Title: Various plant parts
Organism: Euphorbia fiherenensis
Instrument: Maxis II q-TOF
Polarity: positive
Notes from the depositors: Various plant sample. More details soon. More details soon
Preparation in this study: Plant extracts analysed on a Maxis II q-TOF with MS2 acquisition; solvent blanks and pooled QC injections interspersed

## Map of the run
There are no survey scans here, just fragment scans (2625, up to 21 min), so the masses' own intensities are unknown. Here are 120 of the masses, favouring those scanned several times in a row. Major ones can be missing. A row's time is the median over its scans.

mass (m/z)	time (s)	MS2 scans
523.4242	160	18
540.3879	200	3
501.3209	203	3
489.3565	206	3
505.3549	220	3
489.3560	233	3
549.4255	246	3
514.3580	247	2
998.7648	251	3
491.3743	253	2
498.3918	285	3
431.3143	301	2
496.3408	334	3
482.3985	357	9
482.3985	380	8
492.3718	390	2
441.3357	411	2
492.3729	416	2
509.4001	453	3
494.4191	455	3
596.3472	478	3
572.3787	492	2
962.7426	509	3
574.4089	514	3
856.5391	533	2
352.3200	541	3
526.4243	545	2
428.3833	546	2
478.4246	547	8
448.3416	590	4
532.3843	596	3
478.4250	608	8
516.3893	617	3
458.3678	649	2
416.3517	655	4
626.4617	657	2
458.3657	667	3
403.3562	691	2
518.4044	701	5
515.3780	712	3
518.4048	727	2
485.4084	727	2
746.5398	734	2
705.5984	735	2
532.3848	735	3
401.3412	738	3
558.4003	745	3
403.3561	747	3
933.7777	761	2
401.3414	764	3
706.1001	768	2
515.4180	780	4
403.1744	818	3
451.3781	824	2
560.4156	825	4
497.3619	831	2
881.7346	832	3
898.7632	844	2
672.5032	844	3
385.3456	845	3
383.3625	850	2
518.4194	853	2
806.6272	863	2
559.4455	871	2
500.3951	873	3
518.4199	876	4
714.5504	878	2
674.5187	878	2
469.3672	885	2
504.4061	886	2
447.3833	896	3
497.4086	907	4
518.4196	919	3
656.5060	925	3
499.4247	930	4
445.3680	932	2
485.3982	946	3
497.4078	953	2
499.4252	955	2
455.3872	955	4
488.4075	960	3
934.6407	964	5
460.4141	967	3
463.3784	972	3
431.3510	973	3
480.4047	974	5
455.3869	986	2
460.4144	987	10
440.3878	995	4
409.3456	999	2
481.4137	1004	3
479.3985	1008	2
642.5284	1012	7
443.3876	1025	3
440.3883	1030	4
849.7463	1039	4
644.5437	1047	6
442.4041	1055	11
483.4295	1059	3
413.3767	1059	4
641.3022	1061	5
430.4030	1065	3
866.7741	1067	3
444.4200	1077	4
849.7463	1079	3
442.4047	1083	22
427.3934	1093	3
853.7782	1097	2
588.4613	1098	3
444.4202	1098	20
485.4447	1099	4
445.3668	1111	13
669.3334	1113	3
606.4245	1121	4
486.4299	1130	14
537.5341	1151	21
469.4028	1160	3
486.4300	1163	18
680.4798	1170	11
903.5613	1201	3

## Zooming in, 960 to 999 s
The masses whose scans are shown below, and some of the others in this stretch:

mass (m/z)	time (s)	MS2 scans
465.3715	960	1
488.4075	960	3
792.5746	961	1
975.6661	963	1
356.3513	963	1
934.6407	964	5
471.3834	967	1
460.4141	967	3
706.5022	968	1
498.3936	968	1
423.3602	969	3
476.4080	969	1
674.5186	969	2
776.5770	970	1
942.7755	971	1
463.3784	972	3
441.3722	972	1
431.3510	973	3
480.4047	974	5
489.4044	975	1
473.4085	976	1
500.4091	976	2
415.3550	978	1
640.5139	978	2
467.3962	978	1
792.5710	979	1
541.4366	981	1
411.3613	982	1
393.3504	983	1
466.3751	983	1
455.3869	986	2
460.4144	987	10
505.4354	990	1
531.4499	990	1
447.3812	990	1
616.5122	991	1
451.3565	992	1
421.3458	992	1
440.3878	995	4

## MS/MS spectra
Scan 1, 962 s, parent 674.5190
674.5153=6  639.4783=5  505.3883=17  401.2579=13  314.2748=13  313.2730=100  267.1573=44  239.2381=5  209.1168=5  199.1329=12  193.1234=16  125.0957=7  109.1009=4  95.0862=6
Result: Ion C37H72NO9+, likely [M+NH4]+ of C37H68O9; structure open. Estimated probability 0.92.
Assigned peaks: 674.5153 = precursor; 639.4783 = C37H67O8+; 313.2730 = C19H37O3+; 267.1573 = C15H23O4+; 239.2381 = C16H31O+; 209.1168 = C12H17O3+; 199.1329 = C11H19O3+; 193.1234 = C12H17O2+; 125.0957 = C8H13O+; 109.1009 = C8H13+; 95.0862 = C7H11+

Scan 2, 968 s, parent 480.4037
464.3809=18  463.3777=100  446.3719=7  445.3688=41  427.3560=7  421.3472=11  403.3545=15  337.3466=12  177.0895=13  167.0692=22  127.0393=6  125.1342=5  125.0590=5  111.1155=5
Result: Ion C29H54NO4+, likely [M+NH4]+ of C29H50O4; structure open. Estimated probability 0.96.
Possible structures for C29H50O4 [M+NH4]+ (probability): Alpha-Tocospiro A, CC(=O)C1(O)C(C)=C(C)C(=O)C12CCC(C)(CCCC(C)CCCC(C)CCCC(C)C)O2 0.37; CC(=O)C12OC(C)(CCCC(C)CCCC(C)CCCC(C)C)CCC1(O)C(=O)C(C)=C2C 0.15; none of these 0.48
Assigned peaks: 463.3777 = C29H51O4+; 445.3688 = C29H49O3+; 427.3560 = C29H47O2+; 403.3545 = C27H47O2+; 337.3466 = C23H45O+; 177.0895 = C11H13O2+; 167.0692 = C9H11O3+; 127.0393 = C6H7O3+; 125.0590 = C7H9O2+; 111.1155 = C8H15+

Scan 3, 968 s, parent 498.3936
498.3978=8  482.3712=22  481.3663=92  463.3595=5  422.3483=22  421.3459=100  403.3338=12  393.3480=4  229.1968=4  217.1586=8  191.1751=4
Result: Composition C30H53NNaO3+; not identified further. This ion alone may not settle the call. Estimated probability 0.97.
Assigned peaks: 481.3663 = C30H50NaO3+; 229.1968 = C17H25+; 217.1586 = C15H21O+

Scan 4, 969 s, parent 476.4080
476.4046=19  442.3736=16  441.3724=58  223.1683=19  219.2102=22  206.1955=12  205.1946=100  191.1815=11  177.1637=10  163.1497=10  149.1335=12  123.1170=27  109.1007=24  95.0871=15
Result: Ion C30H54NO3+, likely [M+NH4]+ of C30H50O3; structure open. Estimated probability 0.93.
Assigned peaks: 476.4046 = precursor; 441.3724 = C30H49O2+; 223.1683 = C14H23O2+; 219.2102 = C16H27+; 205.1946 = C15H25+; 109.1007 = C8H13+; 95.0871 = C7H11+

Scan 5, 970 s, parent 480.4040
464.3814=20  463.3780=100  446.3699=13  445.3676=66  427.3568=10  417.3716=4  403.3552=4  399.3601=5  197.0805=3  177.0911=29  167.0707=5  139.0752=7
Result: Composition C29H54NO4+; not identified further. Estimated probability 1.00.
Assigned peaks: 463.3780 = C29H51O4+; 445.3676 = C29H49O3+; 427.3568 = C29H47O2+; 417.3716 = C28H49O2+; 403.3552 = C27H47O2+; 399.3601 = C28H47O+; 177.0911 = C11H13O2+; 167.0707 = C9H11O3+; 139.0752 = C8H11O2+

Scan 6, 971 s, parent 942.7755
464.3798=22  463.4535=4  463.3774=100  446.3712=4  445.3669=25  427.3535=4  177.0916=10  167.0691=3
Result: Appears at about the same time as scan 2, and the two masses fit one molecule, C29H50O4, as [M+NH4]+ there and [2M+NH4]+ here. So this ion is probably C58H104NO8+.
Assigned peaks: 463.3774 = C29H51O4+; 445.3669 = C29H49O3+; 427.3535 = C29H47O2+; 177.0916 = C11H13O2+

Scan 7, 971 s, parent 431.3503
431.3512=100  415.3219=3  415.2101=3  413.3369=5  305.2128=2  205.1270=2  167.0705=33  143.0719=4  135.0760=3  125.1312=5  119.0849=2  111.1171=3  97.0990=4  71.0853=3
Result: Tentative composition C28H47O3+. Estimated probability 0.79.
Assigned peaks: 431.3512 = precursor; 415.3219 = C27H43O3+; 413.3369 = C28H45O2+; 305.2128 = C19H29O3+; 167.0705 = C9H11O3+; 143.0719 = C7H11O3+; 125.1312 = C9H17+; 119.0849 = C9H11+; 111.1171 = C8H15+; 71.0853 = C5H11+

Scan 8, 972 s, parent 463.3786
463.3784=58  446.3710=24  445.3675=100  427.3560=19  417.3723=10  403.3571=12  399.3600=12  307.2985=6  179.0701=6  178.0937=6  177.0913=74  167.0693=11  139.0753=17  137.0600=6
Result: Comes out with scan 2, and together they fit one molecule, C29H50O4, as [M+NH4]+ there and [M+H]+ here. The ion is then C29H51O4+.
Assigned peaks: 463.3784 = precursor; 445.3675 = C29H49O3+; 427.3560 = C29H47O2+; 417.3723 = C28H49O2+; 403.3571 = C27H47O2+; 399.3600 = C28H47O+; 307.2985 = C21H39O+; 179.0701 = C10H11O3+; 177.0913 = C11H13O2+; 167.0693 = C9H11O3+; 139.0753 = C8H11O2+; 137.0600 = C8H9O2+

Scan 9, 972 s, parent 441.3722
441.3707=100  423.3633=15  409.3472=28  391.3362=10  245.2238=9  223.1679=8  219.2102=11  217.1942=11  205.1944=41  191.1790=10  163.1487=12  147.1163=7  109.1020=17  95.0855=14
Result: Composition C30H49O2+; not identified further. Estimated probability 1.00.
Assigned peaks: 441.3707 = precursor; 423.3633 = C30H47O+; 409.3472 = C29H45O+; 391.3362 = C29H43+; 245.2238 = C18H29+; 223.1679 = C14H23O2+; 219.2102 = C16H27+; 217.1942 = C16H25+; 205.1944 = C15H25+; 147.1163 = C11H15+; 109.1020 = C8H13+; 95.0855 = C7H11+

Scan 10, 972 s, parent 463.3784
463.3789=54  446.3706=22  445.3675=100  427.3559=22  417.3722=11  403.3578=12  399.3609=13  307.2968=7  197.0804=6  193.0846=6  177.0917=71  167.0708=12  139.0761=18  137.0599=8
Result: Elutes with scan 2, and together they fit one molecule, C29H50O4, as [M+NH4]+ there and [M+H]+ here. So this ion is probably C29H51O4+.
Assigned peaks: 463.3789 = precursor; 445.3675 = C29H49O3+; 427.3559 = C29H47O2+; 417.3722 = C28H49O2+; 403.3578 = C27H47O2+; 399.3609 = C28H47O+; 307.2968 = C21H39O+; 197.0804 = C10H13O4+; 193.0846 = C11H13O3+; 177.0917 = C11H13O2+; 167.0708 = C9H11O3+; 139.0761 = C8H11O2+; 137.0599 = C8H9O2+

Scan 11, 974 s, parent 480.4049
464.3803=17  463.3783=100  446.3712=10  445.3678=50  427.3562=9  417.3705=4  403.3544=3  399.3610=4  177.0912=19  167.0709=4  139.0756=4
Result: Composition C29H54NO4+; not identified further. Estimated probability 1.00.
Assigned peaks: 463.3783 = C29H51O4+; 445.3678 = C29H49O3+; 427.3562 = C29H47O2+; 399.3610 = C28H47O+; 177.0912 = C11H13O2+; 139.0756 = C8H11O2+

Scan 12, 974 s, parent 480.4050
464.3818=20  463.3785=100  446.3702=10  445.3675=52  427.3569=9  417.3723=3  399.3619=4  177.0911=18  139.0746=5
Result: Composition C29H54NO4+; not identified further. Estimated probability 1.00.
Assigned peaks: 463.3785 = C29H51O4+; 445.3675 = C29H49O3+; 427.3569 = C29H47O2+; 177.0911 = C11H13O2+; 139.0746 = C8H11O2+

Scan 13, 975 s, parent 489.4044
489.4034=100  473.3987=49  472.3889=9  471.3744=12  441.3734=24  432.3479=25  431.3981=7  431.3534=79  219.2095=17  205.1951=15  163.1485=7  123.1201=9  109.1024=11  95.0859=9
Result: Fragments with one fitting formula: 109.1024 C8H13+, 95.0859 C7H11+.

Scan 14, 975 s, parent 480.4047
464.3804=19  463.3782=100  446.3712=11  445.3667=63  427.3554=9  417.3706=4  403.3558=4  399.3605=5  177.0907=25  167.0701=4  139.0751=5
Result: Composition C29H54NO4+; not identified further. Estimated probability 1.00.
Assigned peaks: 463.3782 = C29H51O4+; 445.3667 = C29H49O3+; 427.3554 = C29H47O2+; 403.3558 = C27H47O2+; 399.3605 = C28H47O+; 177.0907 = C11H13O2+; 139.0751 = C8H11O2+

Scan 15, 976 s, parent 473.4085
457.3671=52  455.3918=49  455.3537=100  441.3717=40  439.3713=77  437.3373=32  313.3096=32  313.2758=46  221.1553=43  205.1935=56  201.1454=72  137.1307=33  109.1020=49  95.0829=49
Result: Fragments with one fitting formula: 109.1020 C8H13+.

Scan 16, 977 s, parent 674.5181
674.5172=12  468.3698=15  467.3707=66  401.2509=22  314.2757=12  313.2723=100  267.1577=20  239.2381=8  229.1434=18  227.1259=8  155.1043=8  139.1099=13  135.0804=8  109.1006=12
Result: Ion C37H72NO9+, likely [M+NH4]+ of C37H68O9; structure open. Estimated probability 0.97.
Assigned peaks: 674.5172 = precursor; 468.3698 = C27H50NO5+; 467.3707 = C28H51O5+; 401.2509 = C21H37O7+; 313.2723 = C19H37O3+; 267.1577 = C15H23O4+; 239.2381 = C16H31O+; 229.1434 = C12H21O4+; 227.1259 = C12H19O4+; 139.1099 = C9H15O+; 135.0804 = C9H11O+; 109.1006 = C8H13+

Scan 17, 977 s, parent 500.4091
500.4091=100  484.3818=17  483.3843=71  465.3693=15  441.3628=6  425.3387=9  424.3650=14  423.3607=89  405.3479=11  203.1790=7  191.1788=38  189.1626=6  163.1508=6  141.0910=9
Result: Ion C32H54NO3+, likely [M+NH4]+ of C32H50O3; structure open. Estimated probability 0.85.
Assigned peaks: 500.4091 = precursor; 484.3818 = C31H50NO3+; 483.3843 = C32H51O3+; 465.3693 = C32H49O2+; 425.3387 = C29H45O2+; 423.3607 = C30H47O+; 405.3479 = C30H45+; 141.0910 = C8H13O2+

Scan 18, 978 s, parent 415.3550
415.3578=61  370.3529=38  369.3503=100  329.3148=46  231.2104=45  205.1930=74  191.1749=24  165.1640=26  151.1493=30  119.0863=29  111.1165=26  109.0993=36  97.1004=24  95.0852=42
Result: Tentative composition C28H47O2+. Estimated probability 0.69.
Possible structures for C28H46O2 [M+H]+ (probability): Cholesterol Formate, CC(C)CCCC(C)C1CCC2C3CC=C4CC(OC=O)CCC4(C)C3CCC12C 0.46; none of these 0.54
Assigned peaks: 415.3578 = precursor; 369.3503 = C27H45+; 231.2104 = C17H27+; 205.1930 = C15H25+; 165.1640 = C12H21+; 151.1493 = C11H19+; 119.0863 = C9H11+; 111.1165 = C8H15+; 109.0993 = C8H13+; 97.1004 = C7H13+; 95.0852 = C7H11+

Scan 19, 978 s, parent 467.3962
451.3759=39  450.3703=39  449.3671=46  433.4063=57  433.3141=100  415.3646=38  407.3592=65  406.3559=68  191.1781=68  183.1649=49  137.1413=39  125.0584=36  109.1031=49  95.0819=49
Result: Mass differences fit NH3 to 450.3703, H2S to 433.4063.

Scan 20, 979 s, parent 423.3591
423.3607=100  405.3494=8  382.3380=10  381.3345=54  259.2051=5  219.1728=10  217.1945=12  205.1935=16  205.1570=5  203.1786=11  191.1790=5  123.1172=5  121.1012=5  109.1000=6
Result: Composition C30H47O+; not identified further. Estimated probability 1.00. Likely class: Prenol lipids.
Assigned peaks: 423.3607 = precursor; 405.3494 = C30H45+; 259.2051 = C18H27O+; 219.1728 = C15H23O+; 217.1945 = C16H25+; 205.1935 = C15H25+; 205.1570 = C14H21O+; 109.1000 = C8H13+

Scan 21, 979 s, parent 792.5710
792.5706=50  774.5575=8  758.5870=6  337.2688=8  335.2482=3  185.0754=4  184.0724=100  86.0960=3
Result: Likely the lipid PC 34:1;O2 (C42H82NO10P, [M+H]+). Estimated probability 0.74.
Assigned peaks: 792.5706 = precursor; 774.5575 = C42H81NO9P+; 184.0724 = C5H15NO4P+

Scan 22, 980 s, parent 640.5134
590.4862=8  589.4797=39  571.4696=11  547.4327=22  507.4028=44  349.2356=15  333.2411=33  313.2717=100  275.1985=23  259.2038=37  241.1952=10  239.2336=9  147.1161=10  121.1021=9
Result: Tentative composition C37H70NO7+. This ion alone may not settle the call. Estimated probability 0.79.
Assigned peaks: 547.4327 = C34H59O5+; 507.4028 = C31H55O5+; 349.2356 = C21H33O4+; 333.2411 = C21H33O3+; 313.2717 = C19H37O3+; 275.1985 = C18H27O2+; 259.2038 = C18H27O+; 241.1952 = C18H25+; 239.2336 = C16H31O+; 147.1161 = C11H15+

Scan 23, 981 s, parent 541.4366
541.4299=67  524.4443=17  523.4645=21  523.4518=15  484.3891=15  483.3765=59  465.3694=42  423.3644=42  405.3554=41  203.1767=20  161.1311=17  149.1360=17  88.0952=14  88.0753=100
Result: Tentative composition C34H57N2O3+. This ion alone may not settle the call. Estimated probability 0.66.
Assigned peaks: 541.4299 = precursor; 483.3765 = C32H51O3+; 465.3694 = C32H49O2+; 423.3644 = C30H47O+; 405.3554 = C30H45+; 88.0753 = C4H10NO+

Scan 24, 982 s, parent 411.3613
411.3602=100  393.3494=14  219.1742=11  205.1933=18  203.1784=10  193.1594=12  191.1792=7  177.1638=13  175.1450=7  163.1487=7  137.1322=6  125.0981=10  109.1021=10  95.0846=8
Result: Ion C29H47O+, likely [M+H]+ of C29H46O; structure open. This scan alone may not settle the call. Estimated probability 0.70.
Possible structures for C29H46O [M+H]+ (probability): CC1(C)CCC2CCC3(C)C(=CCC4C5(C)CCC(=O)C(C)(C)C5CCC43C)C2C1 0.19; CC1CCC2(C)CCC3(C)C(=CCC4C5(C)CCC(=O)C(C)C5CCC43C)C2C1C 0.04; none of these 0.77
Assigned peaks: 411.3602 = precursor; 393.3494 = C29H45+; 219.1742 = C15H23O+; 205.1933 = C15H25+; 193.1594 = C13H21O+; 137.1322 = C10H17+; 109.1021 = C8H13+; 95.0846 = C7H11+

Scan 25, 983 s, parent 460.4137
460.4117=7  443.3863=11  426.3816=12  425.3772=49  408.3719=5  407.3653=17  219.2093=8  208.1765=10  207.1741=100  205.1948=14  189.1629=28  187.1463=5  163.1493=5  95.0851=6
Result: Ion C30H54NO2+, likely [M+NH4]+ of C30H50O2; structure open. Estimated probability 0.99.
Assigned peaks: 460.4117 = precursor; 443.3863 = C30H51O2+; 425.3772 = C30H49O+; 407.3653 = C30H47+; 219.2093 = C16H27+; 207.1741 = C14H23O+; 205.1948 = C15H25+; 187.1463 = C14H19+; 95.0851 = C7H11+

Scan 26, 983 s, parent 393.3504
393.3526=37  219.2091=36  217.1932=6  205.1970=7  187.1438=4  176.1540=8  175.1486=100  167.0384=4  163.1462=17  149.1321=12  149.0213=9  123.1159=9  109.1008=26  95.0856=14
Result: Ranked ion formulas (unconfirmed): C29H45+ 0.71. Assuming C29H45+: peaks explained: 219.2091 C16H27+, 217.1932 C16H25+, 205.1970 C15H25+, 175.1486 C13H19+, 109.1008 C8H13+, 95.0856 C7H11+.

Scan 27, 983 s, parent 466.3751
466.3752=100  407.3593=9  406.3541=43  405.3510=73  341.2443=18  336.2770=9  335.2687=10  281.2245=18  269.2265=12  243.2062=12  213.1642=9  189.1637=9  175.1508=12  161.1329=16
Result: Mass differences fit C2H4O2 to 406.3541.

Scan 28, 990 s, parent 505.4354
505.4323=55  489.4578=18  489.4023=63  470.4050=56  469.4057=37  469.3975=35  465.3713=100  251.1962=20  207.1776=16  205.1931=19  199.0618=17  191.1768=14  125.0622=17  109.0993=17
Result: Tentative composition C31H57N2O3+. This ion alone may not settle the call.

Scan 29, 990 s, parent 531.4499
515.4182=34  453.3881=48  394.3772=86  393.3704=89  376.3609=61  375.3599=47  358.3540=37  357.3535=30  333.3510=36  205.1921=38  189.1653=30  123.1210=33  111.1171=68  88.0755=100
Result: Fragments with one fitting formula: 111.1171 C8H15+, 88.0755 C4H10NO+. Ranked ion formulas (unconfirmed): C33H59N2O3+ 0.28.

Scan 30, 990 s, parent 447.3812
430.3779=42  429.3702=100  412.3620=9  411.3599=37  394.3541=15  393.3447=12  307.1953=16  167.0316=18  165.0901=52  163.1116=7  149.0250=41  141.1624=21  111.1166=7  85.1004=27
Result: Ion C29H51O3+, likely [M+H]+ of C29H50O3; structure open. Estimated probability 0.96.
Possible structures for C29H50O3 [M+H]+ (probability): Tocopherylquinone, CC1=C(C)C(=O)C(CCC(C)(O)CCCC(C)CCCC(C)CCCC(C)C)=C(C)C1=O 0.35; Cc1c(O)c(C)c2c(c1CO)OC(C)(CCCC(C)CCCC(C)CCCC(C)C)CC2 0.18; CCC(CCC(C)C1CCC2C3CC(=O)C4(O)CC(O)CCC4(C)C3CCC12C)C(C)C 0.06; none of these 0.41
Assigned peaks: 429.3702 = C29H49O2+; 411.3599 = C29H47O+; 165.0901 = C10H13O2+; 163.1116 = C11H15O+; 141.1624 = C10H21+; 111.1166 = C8H15+; 85.1004 = C6H13+

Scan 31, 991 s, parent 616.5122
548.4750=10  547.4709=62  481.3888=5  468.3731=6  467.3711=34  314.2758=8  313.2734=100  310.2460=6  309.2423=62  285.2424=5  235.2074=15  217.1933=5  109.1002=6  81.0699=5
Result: Tentative composition C35H70NO7+.
Assigned peaks: 313.2734 = C19H37O3+; 309.2423 = C19H33O3+; 285.2424 = C17H33O3+; 235.2074 = C16H27O+; 217.1933 = C16H25+; 109.1002 = C8H13+; 81.0699 = C6H9+

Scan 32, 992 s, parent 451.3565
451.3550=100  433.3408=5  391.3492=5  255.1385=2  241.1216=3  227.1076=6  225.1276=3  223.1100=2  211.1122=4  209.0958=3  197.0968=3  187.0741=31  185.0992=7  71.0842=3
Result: Tentative composition C29H48NaO2+. This ion alone may not settle the call.

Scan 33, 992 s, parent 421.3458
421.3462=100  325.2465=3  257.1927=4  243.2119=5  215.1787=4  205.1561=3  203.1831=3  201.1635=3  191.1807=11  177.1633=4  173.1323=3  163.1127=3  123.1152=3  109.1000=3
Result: Tentative composition C30H45O+. Estimated probability 0.68.
Assigned peaks: 421.3462 = precursor; 243.2119 = C18H27+; 215.1787 = C16H23+; 205.1561 = C14H21O+; 201.1635 = C15H21+; 173.1323 = C13H17+; 163.1127 = C11H15O+; 109.1000 = C8H13+

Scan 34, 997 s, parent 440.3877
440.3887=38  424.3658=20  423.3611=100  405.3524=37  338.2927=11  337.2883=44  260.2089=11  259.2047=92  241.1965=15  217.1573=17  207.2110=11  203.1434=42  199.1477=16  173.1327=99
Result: Tentative composition C30H50NO+. Estimated probability 0.50.
Assigned peaks: 440.3887 = precursor; 423.3611 = C30H47O+; 405.3524 = C30H45+; 337.2883 = C25H37+; 259.2047 = C18H27O+; 241.1965 = C18H25+; 217.1573 = C15H21O+; 207.2110 = C15H27+; 203.1434 = C14H19O+; 199.1477 = C15H19+; 173.1327 = C13H17+

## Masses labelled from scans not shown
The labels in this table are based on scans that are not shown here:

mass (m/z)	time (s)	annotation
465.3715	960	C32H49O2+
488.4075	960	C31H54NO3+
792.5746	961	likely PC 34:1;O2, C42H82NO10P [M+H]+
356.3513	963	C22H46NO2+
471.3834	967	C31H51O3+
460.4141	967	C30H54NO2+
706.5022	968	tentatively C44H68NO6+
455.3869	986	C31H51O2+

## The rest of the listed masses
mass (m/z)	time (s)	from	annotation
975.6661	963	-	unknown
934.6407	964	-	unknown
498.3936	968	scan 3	probably C30H53NNaO3+
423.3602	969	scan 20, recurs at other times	C30H47O+ (perhaps background, or a peak's tail)
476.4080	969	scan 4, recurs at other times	probably C30H50O3 [M+NH4]+ (perhaps background, or a peak's tail)
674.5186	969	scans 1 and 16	probably C37H68O9 [M+NH4]+
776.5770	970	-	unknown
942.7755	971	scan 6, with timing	probably [2M+NH4]+ of the molecule that gives 480.4047 (C29H50O4)
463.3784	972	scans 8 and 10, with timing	probably [M+H]+ of the molecule that gives 480.4047 (C29H50O4)
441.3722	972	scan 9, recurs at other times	C30H49O2+ (perhaps background, or a peak's tail)
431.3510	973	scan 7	tentatively C28H47O3+
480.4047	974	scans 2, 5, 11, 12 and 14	probably C29H50O4 [M+NH4]+
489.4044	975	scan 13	unknown
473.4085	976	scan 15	unknown
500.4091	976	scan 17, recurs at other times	probably C32H50O3 [M+NH4]+ (perhaps background, or a peak's tail)
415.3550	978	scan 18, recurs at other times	tentatively C28H47O2+ (perhaps background, or a peak's tail)
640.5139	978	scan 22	tentatively C37H70NO7+
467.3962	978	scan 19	unknown
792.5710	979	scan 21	likely PC 34:1;O2, C42H82NO10P [M+H]+
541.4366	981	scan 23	tentatively C34H57N2O3+
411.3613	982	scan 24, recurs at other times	probably C29H46O [M+H]+ (perhaps background, or a peak's tail)
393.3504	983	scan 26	unknown
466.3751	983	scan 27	unknown
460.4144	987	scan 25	probably C30H50O2 [M+NH4]+
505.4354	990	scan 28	tentatively C31H57N2O3+
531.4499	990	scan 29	unknown
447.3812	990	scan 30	probably C29H50O3 [M+H]+
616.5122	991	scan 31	tentatively C35H70NO7+
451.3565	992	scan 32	tentatively C29H48NaO2+
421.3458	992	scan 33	tentatively C30H45O+
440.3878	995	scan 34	tentatively C30H50NO+

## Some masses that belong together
- At 974 s, 3 masses probably come from one molecule, C29H50O4: 480.4047 [M+NH4]+, 463.3784 [M+H]+ and 942.7755 [2M+NH4]+.